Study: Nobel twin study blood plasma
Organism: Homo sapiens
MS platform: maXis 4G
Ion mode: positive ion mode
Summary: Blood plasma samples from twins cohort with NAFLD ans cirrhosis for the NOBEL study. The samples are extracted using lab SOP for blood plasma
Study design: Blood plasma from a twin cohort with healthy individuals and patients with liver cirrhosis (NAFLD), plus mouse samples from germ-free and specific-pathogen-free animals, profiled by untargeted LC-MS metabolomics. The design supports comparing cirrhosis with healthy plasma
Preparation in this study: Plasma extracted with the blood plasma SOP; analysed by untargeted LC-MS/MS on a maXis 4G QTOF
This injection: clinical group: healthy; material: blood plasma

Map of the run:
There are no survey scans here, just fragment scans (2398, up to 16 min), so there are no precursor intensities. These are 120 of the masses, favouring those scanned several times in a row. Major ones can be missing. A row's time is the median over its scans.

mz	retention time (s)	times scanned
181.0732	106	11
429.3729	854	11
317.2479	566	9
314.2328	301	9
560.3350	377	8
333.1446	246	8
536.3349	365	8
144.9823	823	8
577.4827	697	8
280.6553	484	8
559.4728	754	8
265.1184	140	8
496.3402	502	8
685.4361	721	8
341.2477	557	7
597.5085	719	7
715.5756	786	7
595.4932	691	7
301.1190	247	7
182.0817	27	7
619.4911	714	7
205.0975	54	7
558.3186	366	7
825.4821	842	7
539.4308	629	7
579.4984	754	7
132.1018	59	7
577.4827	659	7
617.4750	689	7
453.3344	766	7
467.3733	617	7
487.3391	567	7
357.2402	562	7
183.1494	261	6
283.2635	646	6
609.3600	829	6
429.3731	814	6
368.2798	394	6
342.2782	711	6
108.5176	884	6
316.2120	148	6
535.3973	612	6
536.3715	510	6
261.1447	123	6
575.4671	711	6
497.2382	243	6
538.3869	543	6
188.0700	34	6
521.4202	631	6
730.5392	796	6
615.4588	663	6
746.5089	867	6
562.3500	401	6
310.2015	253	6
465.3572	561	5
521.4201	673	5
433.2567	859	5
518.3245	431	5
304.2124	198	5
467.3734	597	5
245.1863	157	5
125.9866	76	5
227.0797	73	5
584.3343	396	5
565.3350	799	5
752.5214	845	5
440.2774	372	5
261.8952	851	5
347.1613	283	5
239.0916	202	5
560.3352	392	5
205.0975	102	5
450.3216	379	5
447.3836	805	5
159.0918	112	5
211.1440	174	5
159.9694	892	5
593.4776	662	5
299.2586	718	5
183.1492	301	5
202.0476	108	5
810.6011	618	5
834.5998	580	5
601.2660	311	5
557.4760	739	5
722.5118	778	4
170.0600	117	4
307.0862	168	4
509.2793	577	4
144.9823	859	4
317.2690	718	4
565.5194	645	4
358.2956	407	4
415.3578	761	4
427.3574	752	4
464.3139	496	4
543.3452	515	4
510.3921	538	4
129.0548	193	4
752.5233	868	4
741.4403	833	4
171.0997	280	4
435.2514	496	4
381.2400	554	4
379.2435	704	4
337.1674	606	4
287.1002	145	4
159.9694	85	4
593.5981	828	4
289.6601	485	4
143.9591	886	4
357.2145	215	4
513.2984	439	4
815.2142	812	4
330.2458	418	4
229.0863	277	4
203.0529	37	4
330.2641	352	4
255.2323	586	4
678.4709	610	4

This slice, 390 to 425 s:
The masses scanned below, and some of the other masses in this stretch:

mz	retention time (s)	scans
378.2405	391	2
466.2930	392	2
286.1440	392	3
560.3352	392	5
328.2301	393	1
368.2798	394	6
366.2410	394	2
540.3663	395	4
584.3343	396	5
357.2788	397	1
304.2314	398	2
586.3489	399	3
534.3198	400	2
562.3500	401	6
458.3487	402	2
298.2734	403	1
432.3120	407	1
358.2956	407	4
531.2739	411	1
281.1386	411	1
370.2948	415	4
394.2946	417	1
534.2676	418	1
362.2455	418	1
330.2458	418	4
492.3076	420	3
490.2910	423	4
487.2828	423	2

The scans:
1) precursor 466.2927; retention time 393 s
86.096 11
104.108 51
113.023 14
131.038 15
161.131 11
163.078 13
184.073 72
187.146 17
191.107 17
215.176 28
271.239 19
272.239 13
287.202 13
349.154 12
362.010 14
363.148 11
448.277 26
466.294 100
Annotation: Lipid: LPC 14:1 (C22H44NO7P, [M+H]+).

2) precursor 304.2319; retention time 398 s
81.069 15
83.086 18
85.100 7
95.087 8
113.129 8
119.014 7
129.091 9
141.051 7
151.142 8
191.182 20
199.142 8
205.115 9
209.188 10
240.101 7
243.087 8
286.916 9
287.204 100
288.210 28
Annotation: Best ion formula, uncertain: C16H34NO2S+. This scan alone may not settle the call.

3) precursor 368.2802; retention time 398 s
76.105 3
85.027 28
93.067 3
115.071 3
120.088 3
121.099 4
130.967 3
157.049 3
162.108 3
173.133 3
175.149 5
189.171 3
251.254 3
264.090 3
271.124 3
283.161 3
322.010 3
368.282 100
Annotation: The ion is C21H38NO4+. This scan alone may not settle the call.

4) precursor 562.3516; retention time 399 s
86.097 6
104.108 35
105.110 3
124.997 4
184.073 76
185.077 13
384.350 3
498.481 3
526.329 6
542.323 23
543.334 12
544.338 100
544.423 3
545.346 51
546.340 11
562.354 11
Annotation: Best ion formula, uncertain: C28H53NO8P+. Likely class: Glycerophospholipids.

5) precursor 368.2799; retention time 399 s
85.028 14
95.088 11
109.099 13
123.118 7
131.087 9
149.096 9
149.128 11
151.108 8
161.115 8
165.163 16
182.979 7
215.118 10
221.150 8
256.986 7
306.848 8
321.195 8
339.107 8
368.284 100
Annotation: Low-mass fragments fit 151.108 C5H15N2O3+, 149.128 C6H17N2O2+, 149.096 C10H13O+, 85.028 C4H5O2+.

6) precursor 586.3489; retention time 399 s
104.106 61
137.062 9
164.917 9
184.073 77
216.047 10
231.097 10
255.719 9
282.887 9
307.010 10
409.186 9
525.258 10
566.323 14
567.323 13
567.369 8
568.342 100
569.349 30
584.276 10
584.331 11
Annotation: Tentatively the lipid PC 22:4 (C30H52NO8P, [M+H]+). This scan alone may not settle the call.

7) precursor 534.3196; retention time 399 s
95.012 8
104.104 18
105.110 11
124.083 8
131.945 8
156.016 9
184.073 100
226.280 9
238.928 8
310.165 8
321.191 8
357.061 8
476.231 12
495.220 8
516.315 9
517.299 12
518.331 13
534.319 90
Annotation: The ion is C26H49NO8P+.

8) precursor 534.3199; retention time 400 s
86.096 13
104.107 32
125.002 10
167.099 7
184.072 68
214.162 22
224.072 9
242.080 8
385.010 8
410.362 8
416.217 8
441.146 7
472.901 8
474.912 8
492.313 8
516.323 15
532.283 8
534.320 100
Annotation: Best ion formula, uncertain: C26H49NO8P+.

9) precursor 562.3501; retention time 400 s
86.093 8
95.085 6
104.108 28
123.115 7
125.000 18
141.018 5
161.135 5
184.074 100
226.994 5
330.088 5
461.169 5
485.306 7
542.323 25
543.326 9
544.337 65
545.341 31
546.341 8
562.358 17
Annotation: Tentatively the lipid PC 20:2 (C28H52NO8P, [M+H]+). This scan alone may not settle the call.

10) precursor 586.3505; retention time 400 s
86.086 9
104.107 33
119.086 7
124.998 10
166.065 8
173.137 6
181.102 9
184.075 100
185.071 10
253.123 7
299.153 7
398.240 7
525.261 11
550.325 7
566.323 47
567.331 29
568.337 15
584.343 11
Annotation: The ion is C30H53NO8P+.

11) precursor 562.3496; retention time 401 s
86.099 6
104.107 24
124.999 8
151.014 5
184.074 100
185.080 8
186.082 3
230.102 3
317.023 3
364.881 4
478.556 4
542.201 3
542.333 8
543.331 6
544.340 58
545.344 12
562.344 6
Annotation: Fragments: 544.340 C28H51NO7P+, 184.074 C5H15NO4P+. Probably PC 20:2, C28H52NO8P, as [M+H]+.

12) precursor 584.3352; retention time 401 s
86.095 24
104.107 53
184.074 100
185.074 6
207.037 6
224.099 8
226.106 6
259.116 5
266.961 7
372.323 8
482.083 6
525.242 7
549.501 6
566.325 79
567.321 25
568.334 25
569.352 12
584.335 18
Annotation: The ion is C30H51NO8P+. Likely class: Glycerophospholipids. This scan alone may not settle the call.

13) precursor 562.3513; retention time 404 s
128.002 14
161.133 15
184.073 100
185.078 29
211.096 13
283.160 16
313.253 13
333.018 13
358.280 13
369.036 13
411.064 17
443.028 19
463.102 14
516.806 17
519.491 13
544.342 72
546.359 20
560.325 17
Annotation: Fragments: 544.342 C28H51NO7P+, 211.096 C11H15O4+, 184.073 C5H15NO4P+, 161.133 C12H17+. Best ion formula, uncertain: C28H53NO8P+.

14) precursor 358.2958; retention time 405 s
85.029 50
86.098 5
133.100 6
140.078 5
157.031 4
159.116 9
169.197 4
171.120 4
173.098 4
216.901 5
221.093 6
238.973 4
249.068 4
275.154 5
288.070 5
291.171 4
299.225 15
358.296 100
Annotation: The ion is C20H40NO4+. This scan alone may not settle the call.

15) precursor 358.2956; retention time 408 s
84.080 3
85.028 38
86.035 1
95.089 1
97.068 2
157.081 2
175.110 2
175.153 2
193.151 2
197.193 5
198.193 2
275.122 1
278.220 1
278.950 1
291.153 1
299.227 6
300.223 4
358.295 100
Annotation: Best ion formula, uncertain: C20H40NO4+. Likely class: Fatty Acyls.

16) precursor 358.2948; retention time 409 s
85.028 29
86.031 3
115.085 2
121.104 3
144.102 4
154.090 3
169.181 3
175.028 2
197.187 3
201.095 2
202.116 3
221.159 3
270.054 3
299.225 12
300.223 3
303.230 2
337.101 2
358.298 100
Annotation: Low-mass fragments fit 144.102 C7H14NO2+, 85.028 C4H5O2+.

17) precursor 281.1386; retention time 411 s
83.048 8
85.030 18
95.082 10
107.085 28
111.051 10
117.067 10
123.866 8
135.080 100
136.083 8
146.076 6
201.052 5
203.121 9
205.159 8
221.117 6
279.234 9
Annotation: Assigned ions: 221.117 C13H17O3+, 135.080 C9H11O+, 107.085 C8H11+. The ion is C15H21O5+.

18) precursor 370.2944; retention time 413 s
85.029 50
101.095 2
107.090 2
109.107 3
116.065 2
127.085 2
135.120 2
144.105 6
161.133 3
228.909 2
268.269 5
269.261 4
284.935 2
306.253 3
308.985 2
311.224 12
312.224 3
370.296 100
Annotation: Best ion formula, uncertain: C21H40NO4+.

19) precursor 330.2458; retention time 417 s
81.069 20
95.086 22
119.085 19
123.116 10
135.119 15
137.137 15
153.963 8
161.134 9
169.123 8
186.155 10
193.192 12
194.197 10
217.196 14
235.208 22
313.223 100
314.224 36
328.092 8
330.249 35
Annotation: Best ion formula, uncertain: C18H36NO2S+. This scan alone may not settle the call.

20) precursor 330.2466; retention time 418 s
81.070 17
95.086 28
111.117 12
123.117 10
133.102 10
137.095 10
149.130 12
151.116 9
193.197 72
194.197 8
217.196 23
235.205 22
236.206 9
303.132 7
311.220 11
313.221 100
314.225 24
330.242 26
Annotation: Best ion formula, uncertain: C18H36NO2S+. This scan alone may not settle the call.

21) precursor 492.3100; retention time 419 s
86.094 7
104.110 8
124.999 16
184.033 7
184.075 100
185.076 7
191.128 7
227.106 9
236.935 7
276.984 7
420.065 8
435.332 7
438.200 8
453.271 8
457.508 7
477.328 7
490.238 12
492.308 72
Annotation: Tentatively the lipid LPC 16:2 (C24H46NO7P, [M+H]+). This scan alone may not settle the call.

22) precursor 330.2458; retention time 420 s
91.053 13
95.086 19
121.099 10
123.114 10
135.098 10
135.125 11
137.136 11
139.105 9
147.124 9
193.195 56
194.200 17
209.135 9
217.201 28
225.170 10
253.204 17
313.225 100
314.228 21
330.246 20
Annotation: Best ion formula, uncertain: C18H36NO2S+. This scan alone may not settle the call. Much of the strong signal is not assigned to this ion.

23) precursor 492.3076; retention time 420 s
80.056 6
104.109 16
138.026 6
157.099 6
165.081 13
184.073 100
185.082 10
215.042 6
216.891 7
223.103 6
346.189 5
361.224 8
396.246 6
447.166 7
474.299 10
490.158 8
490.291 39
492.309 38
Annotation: Tentatively the lipid LPC 16:2 (C24H46NO7P, [M+H]+).

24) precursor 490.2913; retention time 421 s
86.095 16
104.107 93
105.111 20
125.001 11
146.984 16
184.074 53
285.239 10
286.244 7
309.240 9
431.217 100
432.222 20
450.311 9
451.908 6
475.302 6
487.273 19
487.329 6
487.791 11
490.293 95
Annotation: Tentatively the lipid LPC 14:0 (C22H46NO7P, [M+Na]+).

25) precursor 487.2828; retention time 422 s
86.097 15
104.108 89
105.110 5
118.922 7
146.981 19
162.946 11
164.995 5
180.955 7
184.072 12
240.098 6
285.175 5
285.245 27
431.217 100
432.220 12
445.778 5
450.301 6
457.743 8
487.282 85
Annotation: Low-mass fragments fit 104.108 C5H14NO+, 86.097 C5H12N+. Commonly read as 104.108 (choline), though other structures fit.

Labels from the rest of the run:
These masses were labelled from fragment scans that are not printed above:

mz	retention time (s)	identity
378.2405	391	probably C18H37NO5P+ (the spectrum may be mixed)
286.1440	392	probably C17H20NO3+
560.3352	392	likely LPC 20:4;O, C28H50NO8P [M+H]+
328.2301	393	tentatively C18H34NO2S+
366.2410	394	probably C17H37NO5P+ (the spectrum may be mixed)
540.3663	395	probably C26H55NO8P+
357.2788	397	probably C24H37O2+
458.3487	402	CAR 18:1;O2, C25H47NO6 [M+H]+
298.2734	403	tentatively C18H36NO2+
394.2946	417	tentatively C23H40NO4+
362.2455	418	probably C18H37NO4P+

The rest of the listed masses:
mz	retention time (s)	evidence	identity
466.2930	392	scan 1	LPC 14:1, C22H44NO7P [M+H]+
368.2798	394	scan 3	probably C21H38NO4+
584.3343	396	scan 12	probably C30H51NO8P+
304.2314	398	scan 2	tentatively C16H34NO2S+
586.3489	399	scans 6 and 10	tentatively PC 22:4, C30H52NO8P [M+H]+
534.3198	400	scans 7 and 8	C26H49NO8P+
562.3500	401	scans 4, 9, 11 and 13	likely PC 20:2, C28H52NO8P [M+H]+
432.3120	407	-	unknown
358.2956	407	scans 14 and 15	probably C20H40NO4+
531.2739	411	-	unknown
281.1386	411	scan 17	C15H21O5+
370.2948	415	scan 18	tentatively C21H40NO4+
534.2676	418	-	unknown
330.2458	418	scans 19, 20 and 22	tentatively C18H36NO2S+
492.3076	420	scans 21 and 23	tentatively LPC 16:2, C24H46NO7P [M+H]+
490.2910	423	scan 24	tentatively LPC 14:0, C22H46NO7P [M+Na]+
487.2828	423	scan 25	unknown